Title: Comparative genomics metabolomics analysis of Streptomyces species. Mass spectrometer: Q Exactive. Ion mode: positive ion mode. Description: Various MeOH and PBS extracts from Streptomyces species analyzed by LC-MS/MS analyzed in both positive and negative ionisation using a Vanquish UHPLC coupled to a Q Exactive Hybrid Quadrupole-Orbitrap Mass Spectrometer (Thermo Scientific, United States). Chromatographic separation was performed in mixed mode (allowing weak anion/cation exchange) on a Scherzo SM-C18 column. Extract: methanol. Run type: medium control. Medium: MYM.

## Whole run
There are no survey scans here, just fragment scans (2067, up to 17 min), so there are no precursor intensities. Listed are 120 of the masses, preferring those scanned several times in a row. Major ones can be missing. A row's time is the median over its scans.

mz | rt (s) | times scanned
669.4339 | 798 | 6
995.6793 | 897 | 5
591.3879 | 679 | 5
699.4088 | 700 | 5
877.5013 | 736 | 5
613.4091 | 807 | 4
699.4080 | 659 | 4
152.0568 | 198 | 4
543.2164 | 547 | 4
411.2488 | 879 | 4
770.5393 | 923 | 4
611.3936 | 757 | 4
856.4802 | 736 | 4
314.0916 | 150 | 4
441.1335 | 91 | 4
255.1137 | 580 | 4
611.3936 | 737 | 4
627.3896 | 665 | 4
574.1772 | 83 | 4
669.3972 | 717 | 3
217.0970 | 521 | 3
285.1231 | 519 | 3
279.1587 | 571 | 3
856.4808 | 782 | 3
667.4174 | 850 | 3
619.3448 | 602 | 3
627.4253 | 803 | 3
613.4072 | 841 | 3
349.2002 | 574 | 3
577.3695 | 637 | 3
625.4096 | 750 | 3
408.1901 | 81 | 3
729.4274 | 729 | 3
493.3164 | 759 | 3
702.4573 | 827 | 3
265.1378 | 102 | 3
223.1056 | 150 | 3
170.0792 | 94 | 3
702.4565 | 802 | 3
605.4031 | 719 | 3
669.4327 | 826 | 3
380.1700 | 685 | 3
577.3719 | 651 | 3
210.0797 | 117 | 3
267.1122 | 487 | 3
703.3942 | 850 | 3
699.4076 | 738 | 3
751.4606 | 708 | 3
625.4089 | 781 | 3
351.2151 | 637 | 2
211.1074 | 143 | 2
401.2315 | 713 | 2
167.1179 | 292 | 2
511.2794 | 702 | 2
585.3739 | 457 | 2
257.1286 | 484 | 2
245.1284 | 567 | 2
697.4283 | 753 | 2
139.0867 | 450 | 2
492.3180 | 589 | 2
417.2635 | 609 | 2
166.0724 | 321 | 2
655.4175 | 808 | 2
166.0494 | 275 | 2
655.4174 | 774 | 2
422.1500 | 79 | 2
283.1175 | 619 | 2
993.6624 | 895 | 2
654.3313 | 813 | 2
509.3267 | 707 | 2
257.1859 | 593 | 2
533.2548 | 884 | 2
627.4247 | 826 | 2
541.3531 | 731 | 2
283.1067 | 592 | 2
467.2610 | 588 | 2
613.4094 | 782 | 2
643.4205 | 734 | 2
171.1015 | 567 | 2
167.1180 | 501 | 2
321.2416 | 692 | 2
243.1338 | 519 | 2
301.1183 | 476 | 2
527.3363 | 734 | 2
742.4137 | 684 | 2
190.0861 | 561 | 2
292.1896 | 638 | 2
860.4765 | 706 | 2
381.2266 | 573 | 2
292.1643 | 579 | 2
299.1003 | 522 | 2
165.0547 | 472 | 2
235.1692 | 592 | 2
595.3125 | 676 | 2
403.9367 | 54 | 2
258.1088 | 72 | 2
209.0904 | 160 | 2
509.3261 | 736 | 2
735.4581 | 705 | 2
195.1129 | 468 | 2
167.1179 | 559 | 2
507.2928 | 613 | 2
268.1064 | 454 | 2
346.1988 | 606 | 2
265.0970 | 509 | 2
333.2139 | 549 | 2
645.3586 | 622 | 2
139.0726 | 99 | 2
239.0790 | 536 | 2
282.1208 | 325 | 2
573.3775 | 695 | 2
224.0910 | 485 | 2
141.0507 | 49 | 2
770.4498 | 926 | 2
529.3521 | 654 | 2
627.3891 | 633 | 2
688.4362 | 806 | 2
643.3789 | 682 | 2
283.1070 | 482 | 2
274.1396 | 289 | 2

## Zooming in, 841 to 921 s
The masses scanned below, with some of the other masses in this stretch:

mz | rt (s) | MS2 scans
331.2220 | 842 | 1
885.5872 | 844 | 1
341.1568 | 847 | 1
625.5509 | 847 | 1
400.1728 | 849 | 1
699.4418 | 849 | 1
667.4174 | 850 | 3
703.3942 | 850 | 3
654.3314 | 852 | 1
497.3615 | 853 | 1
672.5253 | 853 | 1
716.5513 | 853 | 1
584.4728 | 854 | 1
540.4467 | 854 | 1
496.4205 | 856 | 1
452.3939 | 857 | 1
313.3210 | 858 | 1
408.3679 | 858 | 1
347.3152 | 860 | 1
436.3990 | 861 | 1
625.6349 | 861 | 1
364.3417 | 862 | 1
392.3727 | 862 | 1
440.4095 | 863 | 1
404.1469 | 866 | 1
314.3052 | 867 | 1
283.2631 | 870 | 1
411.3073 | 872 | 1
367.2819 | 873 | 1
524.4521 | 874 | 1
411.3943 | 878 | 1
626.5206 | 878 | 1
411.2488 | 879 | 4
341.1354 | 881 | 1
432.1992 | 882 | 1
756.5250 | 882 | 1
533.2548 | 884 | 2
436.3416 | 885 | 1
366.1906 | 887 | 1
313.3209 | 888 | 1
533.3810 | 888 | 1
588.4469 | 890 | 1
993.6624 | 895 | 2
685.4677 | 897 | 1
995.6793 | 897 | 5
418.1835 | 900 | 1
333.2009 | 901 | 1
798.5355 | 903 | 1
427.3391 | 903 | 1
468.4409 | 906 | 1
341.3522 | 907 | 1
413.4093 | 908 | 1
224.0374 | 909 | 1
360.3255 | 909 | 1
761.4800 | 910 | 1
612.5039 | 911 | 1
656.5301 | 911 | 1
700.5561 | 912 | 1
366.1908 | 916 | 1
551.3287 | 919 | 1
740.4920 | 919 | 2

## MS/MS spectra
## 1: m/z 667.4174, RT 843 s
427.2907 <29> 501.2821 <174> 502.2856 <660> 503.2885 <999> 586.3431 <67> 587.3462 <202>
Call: Tentative composition C38H60NaO8+. This scan alone may not settle the call. Some main peaks are unassigned, so the spectrum may be mixed.

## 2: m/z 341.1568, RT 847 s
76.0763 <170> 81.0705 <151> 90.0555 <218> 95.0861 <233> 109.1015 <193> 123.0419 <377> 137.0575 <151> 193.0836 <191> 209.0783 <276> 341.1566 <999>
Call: Tentative composition C15H26NaO7+. Another ion of the same compound would help confirm this.
Peak formulas, by exact mass:
- 81.0705: C6H9+
- 95.0861: C7H11+
- 109.1015: C8H13+
- 123.0419: C5H8NaO2+
- 137.0575: C6H10NaO2+
- 193.0836: C9H14NaO3+
- 209.0783: C9H14NaO4+
- 341.1566: C15H26NaO7+ precursor

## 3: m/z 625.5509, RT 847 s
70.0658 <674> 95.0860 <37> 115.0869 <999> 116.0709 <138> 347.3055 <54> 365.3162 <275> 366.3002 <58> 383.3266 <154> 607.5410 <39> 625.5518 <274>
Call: Ion C37H73N2O5+, likely [M+H]+ of C37H72N2O5; structure open.
Chance of each structure for C37H72N2O5 [M+H]+:
- Ornithine-containing lipid, CC(C)CCCCCCCCCCCC(=O)OC(CCCCCCCCCCCC(C)C)CC(=O)NC(CCCN)C(=O)O (0.15)
- CCCCCCCCCCCCCCC(CC(=O)NC(CCCN)C(=O)O)OC(=O)CCCCCCCCCCCC(C)C (in silico) (0.06)
- CCCCCCCCCCCCCCC(=O)OC(CCCCCCCCCCCCCC)CC(=O)NC(CCCN)C(=O)O (in silico) (0.03)
- none of these (0.76)
Peak formulas, by exact mass:
- 70.0658: C4H8N+
- 115.0869: C5H11N2O+
- 116.0709: C5H10NO2+
- 365.3162: C22H41N2O2+
- 366.3002: C22H40NO3+
- 383.3266: C22H43N2O3+
- 625.5518: C37H73N2O5+ precursor

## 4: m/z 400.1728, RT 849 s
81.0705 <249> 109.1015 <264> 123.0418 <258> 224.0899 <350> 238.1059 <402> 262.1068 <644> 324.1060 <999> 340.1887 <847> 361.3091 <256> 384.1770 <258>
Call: Tentative composition C20H27NNaO6+. Another ion of the same compound would help confirm this.
Peak formulas, by exact mass:
- 81.0705: C6H9+
- 109.1015: C8H13+
- 123.0418: C5H8NaO2+
- 224.0899: C9H15NNaO4+
- 238.1059: C10H17NNaO4+
- 262.1068: C14H16NO4+

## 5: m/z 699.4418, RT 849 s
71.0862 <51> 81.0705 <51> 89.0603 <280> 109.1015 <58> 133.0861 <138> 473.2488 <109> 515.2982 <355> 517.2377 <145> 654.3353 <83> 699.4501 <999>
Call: By mass alone: 133.0861 C6H13O3+, 109.1015 C8H13+, 89.0603 C4H9O2+, 81.0705 C6H9+, 71.0862 C5H11+.

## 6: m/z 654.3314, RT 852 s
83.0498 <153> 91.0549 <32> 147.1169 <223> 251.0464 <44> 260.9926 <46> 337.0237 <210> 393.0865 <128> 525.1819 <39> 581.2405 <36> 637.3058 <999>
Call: [M+NH4]+ of C33H50O8P2; best candidate, uncertain: CC(C)(C)c1ccc(OP2(=O)OCC3(CO2)COP(=O)(Oc2ccc(C(C)(C)C)cc2C(C)(C)C)OC3)c(C(C)(C)C)c1.
Chance of each structure for C33H50O8P2 [M+NH4]+:
- CC(C)(C)c1ccc(OP2(=O)OCC3(CO2)COP(=O)(Oc2ccc(C(C)(C)C)cc2C(C)(C)C)OC3)c(C(C)(C)C)c1 (0.61)
- none of these (0.39)
Peak formulas, by exact mass:
- 83.0498: C5H7O+
- 147.1169: C11H15+
- 251.0464: C12H12O4P+
- 260.9926: C5H11O8P2+
- 337.0237: C11H15O8P2+
- 393.0865: C15H23O8P2+
- 637.3058: C33H51O8P2+ (loss of NH3)

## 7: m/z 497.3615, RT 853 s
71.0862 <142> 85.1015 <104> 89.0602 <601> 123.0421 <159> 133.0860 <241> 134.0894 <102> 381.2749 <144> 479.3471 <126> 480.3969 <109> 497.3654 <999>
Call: By mass alone: 133.0860 C6H13O3+, 89.0602 C4H9O2+, 85.1015 C6H13+, 71.0862 C5H11+.

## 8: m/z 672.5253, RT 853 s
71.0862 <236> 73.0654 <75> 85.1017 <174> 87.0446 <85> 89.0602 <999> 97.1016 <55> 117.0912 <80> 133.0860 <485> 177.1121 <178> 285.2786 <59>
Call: Tentatively CCCCCCCCCCCCCCOCCOCCOCCOCCOCCOCCOCCOCCOCCOCCO or a related isomer (C34H70O11, [M+NH4]+). Likely class: Organooxygen compounds.
Peak formulas, by exact mass:
- 71.0862: C5H11+
- 73.0654: C4H9O+
- 85.1017: C6H13+
- 87.0446: C4H7O2+
- 89.0602: C4H9O2+
- 97.1016: C7H13+
- 117.0912: C6H13O2+
- 133.0860: C6H13O3+
- 177.1121: C8H17O4+
- 285.2786: C18H37O2+

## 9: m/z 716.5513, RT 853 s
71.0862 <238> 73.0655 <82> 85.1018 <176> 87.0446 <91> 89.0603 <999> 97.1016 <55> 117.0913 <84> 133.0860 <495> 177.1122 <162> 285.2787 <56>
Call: Tentatively CCCCCCCCCCCCCCOCCOCCOCCOCCOCCOCCOCCOCCOCCOCCOCCO or a related isomer (C36H74O12, [M+NH4]+).
Peak formulas, by exact mass:
- 71.0862: C5H11+
- 73.0655: C4H9O+
- 85.1018: C6H13+
- 87.0446: C4H7O2+
- 89.0603: C4H9O2+
- 97.1016: C7H13+
- 117.0913: C6H13O2+
- 133.0860: C6H13O3+
- 177.1122: C8H17O4+
- 285.2787: C18H37O2+

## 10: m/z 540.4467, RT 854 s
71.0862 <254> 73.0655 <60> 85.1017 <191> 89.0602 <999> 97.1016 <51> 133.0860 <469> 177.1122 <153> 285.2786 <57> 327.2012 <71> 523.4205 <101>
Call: Tentatively CCCCCCCCCCCCCCOCCOCCOCCOCCOCCOCCOCCO or a related isomer (C28H58O8, [M+NH4]+). Likely class: Organooxygen compounds.
Peak formulas, by exact mass:
- 71.0862: C5H11+
- 73.0655: C4H9O+
- 85.1017: C6H13+
- 97.1016: C7H13+
- 285.2786: C18H37O2+
- 327.2012: C14H31O8+
- 523.4205: C28H59O8+ (loss of NH3)

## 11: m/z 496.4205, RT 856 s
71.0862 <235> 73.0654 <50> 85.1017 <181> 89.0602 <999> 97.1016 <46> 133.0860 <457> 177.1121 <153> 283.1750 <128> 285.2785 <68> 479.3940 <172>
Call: Tentatively 3,6,9,12,15,18-Hexaoxadotriacontan-1-ol, CCCCCCCCCCCCCCOCCOCCOCCOCCOCCOCCO or a related isomer (C26H54O7, [M+NH4]+). Likely class: Organooxygen compounds.
Peak formulas, by exact mass:
- 71.0862: C5H11+
- 73.0654: C4H9O+
- 85.1017: C6H13+
- 97.1016: C7H13+
- 283.1750: C12H27O7+
- 479.3940: C26H55O7+ (loss of NH3)

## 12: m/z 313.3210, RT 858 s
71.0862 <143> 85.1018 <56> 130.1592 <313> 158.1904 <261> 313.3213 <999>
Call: Tentatively 1-decyl-3-octylurea, CCCCCCCCCCNC(=O)NCCCCCCCC or a related isomer (C19H40N2O, [M+H]+).
Peak formulas, by exact mass:
- 71.0862: C5H11+
- 85.1018: C6H13+
- 130.1592: C8H20N+
- 158.1904: C10H24N+
- 313.3213: C19H41N2O+ precursor

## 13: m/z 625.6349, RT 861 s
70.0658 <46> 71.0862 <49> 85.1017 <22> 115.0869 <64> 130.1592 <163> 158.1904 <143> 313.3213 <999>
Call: Appears at about the same time as scan 12, and together they fit one molecule, C19H40N2O, as [M+H]+ there and [2M+H]+ here. Going by this scan only: Possibly a dimer of the ion at 313.3213. Tentative formulas, best first: C38H81N4O2+, score 0.28. By mass alone: 158.1904 C10H24N+, 130.1592 C8H20N+, 115.0869 C5H11N2O+.

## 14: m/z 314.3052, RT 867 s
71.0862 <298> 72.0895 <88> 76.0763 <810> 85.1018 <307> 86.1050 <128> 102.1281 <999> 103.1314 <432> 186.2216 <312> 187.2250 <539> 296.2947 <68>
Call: Ion C19H40NO2+, likely [M+H]+ of C19H39NO2; structure open. Likely class: Fatty Acyls.
Peak formulas, by exact mass:
- 71.0862: C5H11+
- 76.0763: C3H10NO+
- 85.1018: C6H13+
- 102.1281: C6H16N+
- 186.2216: C12H28N+
- 296.2947: C19H38NO+ (loss of H2O)

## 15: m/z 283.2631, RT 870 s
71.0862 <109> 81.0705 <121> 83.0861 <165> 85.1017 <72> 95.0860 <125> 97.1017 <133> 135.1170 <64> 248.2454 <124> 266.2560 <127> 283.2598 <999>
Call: By mass alone: 97.1017 C7H13+, 95.0860 C7H11+, 85.1017 C6H13+, 83.0861 C6H11+, 81.0705 C6H9+.

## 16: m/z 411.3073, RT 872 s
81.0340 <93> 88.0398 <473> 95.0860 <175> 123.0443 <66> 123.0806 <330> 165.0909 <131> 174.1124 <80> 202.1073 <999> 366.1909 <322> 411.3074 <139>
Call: By mass alone: 174.1124 C8H16NO3+, 123.0806 C8H11O+, 123.0443 C7H7O2+, 95.0860 C7H11+, 88.0398 C3H6NO2+, 81.0340 C5H5O+.

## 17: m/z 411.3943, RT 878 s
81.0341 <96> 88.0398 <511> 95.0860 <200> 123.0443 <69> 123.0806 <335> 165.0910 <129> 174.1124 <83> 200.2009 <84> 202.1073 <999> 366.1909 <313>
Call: By mass alone: 174.1124 C8H16NO3+, 123.0806 C8H11O+, 123.0443 C7H7O2+, 95.0860 C7H11+, 88.0398 C3H6NO2+, 81.0341 C5H5O+.

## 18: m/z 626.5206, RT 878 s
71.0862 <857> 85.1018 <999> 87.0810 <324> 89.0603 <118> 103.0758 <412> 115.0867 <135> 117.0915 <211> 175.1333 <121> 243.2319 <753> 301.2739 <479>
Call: Ion C33H72NO9+, likely [M+NH4]+ of C33H68O9; structure open. Likely class: Organooxygen compounds. This scan alone may not settle the call.
Peak formulas, by exact mass:
- 71.0862: C5H11+
- 85.1018: C6H13+
- 87.0810: C5H11O+
- 103.0758: C5H11O2+
- 117.0915: C6H13O2+
- 175.1333: C9H19O3+
- 243.2319: C15H31O2+
- 301.2739: C18H37O3+

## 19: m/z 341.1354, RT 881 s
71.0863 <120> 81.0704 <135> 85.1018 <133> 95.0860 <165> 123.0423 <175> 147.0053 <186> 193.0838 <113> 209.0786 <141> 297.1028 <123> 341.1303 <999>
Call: By mass alone: 95.0860 C7H11+, 85.1018 C6H13+, 81.0704 C6H9+.

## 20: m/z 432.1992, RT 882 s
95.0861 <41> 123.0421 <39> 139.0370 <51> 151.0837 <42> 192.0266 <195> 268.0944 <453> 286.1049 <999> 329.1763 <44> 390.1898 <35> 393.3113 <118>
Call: Tentative composition C21H31NNaO7+.
Peak formulas, by exact mass:
- 95.0861: C7H11+
- 139.0370: C5H8NaO3+
- 192.0266: C7H7NNaO4+
- 268.0944: C14H15NNaO3+
- 286.1049: C14H17NNaO4+
- 329.1763: C20H25O4+

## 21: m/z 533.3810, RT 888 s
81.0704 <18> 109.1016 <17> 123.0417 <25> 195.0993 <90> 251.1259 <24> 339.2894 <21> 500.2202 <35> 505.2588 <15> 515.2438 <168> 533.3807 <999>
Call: The ion is C30H54NaO6+. Another ion of the same compound would help confirm this.

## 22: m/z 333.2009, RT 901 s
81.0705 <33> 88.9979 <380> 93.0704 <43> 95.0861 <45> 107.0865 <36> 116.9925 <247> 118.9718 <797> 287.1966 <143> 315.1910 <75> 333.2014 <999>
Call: Neutral losses: CH2O2 to 287.1966. By mass alone: 95.0861 C7H11+, 93.0704 C7H9+.

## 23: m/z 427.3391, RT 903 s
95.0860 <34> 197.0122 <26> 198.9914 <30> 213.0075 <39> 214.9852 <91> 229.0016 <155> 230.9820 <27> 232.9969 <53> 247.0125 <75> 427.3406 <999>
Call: By mass alone: 95.0860 C7H11+.

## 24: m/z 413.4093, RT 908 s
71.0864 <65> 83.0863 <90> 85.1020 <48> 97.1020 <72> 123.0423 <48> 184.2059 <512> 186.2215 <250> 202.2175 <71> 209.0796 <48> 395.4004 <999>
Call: Tentative formulas, best first: C25H53N2O2+, score 0.84. The first would be C25H52N2O2 as [M+H]+. Under C25H53N2O2+: peaks explained: 395.4004 C25H51N2O+, 202.2175 C12H28NO+, 186.2215 C12H28N+, 184.2059 C12H26N+, 97.1020 C7H13+, 85.1020 C6H13+, 83.0863 C6H11+, 71.0864 C5H11+. Neutral losses: H2O to 395.4004.

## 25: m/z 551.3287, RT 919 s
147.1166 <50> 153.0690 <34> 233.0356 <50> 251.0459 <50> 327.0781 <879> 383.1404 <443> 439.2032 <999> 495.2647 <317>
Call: [M+H]+ of C34H47O4P; best candidate, uncertain: bis(2,4-ditert-butylphenyl) phenyl phosphate, CC(C)(C)c1ccc(OP(=O)(Oc2ccccc2)Oc2ccc(C(C)(C)C)cc2C(C)(C)C)c(C(C)(C)C)c1. Likely class: Organic phosphoric acids and derivatives.
Chance of each structure for C34H47O4P [M+H]+:
- bis(2,4-ditert-butylphenyl) phenyl phosphate, CC(C)(C)c1ccc(OP(=O)(Oc2ccccc2)Oc2ccc(C(C)(C)C)cc2C(C)(C)C)c(C(C)(C)C)c1 (0.54)
- none of these (0.46)
Peak formulas, by exact mass:
- 147.1166: C11H15+
- 327.0781: C18H16O4P+
- 383.1404: C22H24O4P+
- 439.2032: C26H32O4P+

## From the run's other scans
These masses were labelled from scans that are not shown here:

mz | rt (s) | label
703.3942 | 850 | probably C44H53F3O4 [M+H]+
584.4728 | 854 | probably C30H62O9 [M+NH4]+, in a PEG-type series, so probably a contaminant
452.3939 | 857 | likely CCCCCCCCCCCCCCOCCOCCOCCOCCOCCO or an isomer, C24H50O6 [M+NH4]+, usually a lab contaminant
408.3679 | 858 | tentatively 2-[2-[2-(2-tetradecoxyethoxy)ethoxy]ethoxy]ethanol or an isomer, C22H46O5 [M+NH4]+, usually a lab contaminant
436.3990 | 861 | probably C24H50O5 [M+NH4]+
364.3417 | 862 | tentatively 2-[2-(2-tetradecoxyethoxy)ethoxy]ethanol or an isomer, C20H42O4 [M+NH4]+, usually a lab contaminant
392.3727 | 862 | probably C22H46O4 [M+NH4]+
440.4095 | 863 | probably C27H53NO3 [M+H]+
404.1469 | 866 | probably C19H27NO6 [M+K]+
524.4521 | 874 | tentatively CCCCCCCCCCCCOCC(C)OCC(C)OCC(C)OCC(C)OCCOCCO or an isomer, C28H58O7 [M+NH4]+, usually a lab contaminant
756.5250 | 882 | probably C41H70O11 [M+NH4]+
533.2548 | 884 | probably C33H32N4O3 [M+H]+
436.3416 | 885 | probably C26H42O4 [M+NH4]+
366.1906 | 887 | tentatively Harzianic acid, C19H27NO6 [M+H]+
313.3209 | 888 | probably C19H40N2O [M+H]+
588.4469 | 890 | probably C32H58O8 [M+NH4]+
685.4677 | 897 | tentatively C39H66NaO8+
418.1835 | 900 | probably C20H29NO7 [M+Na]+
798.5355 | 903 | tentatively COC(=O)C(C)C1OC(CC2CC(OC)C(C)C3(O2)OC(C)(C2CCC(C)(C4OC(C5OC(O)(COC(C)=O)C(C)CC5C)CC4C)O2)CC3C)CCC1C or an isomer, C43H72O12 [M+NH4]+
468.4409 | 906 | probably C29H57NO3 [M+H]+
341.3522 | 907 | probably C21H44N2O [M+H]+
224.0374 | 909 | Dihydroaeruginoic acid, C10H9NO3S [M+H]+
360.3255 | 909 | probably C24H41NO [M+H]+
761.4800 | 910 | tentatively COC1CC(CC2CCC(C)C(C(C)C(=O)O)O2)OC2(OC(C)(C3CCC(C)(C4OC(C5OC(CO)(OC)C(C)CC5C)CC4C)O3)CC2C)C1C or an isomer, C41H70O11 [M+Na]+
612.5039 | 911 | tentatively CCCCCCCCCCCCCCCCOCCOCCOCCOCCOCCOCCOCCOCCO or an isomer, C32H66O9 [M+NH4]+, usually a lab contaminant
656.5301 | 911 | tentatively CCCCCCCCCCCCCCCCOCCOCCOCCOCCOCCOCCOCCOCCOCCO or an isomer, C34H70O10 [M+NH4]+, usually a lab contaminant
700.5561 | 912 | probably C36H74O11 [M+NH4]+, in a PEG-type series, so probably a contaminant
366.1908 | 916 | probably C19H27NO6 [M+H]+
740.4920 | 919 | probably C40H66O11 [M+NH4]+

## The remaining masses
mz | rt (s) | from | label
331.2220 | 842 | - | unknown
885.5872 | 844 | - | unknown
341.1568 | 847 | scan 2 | tentatively C15H26NaO7+
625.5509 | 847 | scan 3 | probably C37H72N2O5 [M+H]+
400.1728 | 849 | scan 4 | tentatively C20H27NNaO6+
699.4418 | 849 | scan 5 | unknown
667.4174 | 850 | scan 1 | tentatively C38H60NaO8+ (the spectrum may be mixed)
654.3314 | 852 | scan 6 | tentatively CC(C)(C)c1ccc(OP2(=O)OCC3(CO2)COP(=O)(Oc2ccc(C(C)(C)C)cc2C(C)(C)C)OC3)c(C(C)(C)C)c1, C33H50O8P2 [M+NH4]+, usually a lab contaminant
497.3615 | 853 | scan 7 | unknown
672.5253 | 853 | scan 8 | tentatively CCCCCCCCCCCCCCOCCOCCOCCOCCOCCOCCOCCOCCOCCOCCO or an isomer, C34H70O11 [M+NH4]+, usually a lab contaminant
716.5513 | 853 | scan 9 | tentatively CCCCCCCCCCCCCCOCCOCCOCCOCCOCCOCCOCCOCCOCCOCCOCCO or an isomer, C36H74O12 [M+NH4]+, usually a lab contaminant
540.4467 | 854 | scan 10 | tentatively CCCCCCCCCCCCCCOCCOCCOCCOCCOCCOCCOCCO or an isomer, C28H58O8 [M+NH4]+, usually a lab contaminant
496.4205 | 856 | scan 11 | tentatively 3,6,9,12,15,18-Hexaoxadotriacontan-1-ol or an isomer, C26H54O7 [M+NH4]+, usually a lab contaminant
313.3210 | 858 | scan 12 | tentatively 1-decyl-3-octylurea or an isomer, C19H40N2O [M+H]+, usually a lab contaminant
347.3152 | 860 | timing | probably [M+H]+ of the molecule that gives 364.3417 (tentatively 2-[2-(2-tetradecoxyethoxy)ethoxy]ethanol or an isomer), usually a lab contaminant
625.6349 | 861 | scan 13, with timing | probably [2M+H]+ of the molecule that gives 313.3210 (tentatively 1-decyl-3-octylurea or an isomer), usually a lab contaminant
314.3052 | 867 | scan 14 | probably C19H39NO2 [M+H]+
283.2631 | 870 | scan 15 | unknown
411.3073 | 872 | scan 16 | unknown
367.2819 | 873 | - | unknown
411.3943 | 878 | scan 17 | unknown
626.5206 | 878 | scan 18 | probably C33H68O9 [M+NH4]+
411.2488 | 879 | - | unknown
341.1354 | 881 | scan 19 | unknown
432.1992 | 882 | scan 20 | tentatively C21H31NNaO7+
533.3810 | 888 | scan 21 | probably C30H54NaO6+
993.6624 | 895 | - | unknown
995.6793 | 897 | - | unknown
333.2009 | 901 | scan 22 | unknown
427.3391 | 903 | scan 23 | unknown
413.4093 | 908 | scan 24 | unknown
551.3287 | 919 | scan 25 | tentatively bis(2,4-ditert-butylphenyl) phenyl phosphate, C34H47O4P [M+H]+, usually a lab contaminant

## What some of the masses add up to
- At 858 s, 2 masses probably come from one molecule, tentatively 1-decyl-3-octylurea or an isomer (C19H40N2O), usually a lab contaminant: 313.3210 [M+H]+ and 625.6349 [2M+H]+.
- At 862 s, 2 masses probably come from one molecule, tentatively 2-[2-(2-tetradecoxyethoxy)ethoxy]ethanol or an isomer (C20H42O4), usually a lab contaminant: 364.3417 [M+NH4]+ and 347.3152 [M+H]+.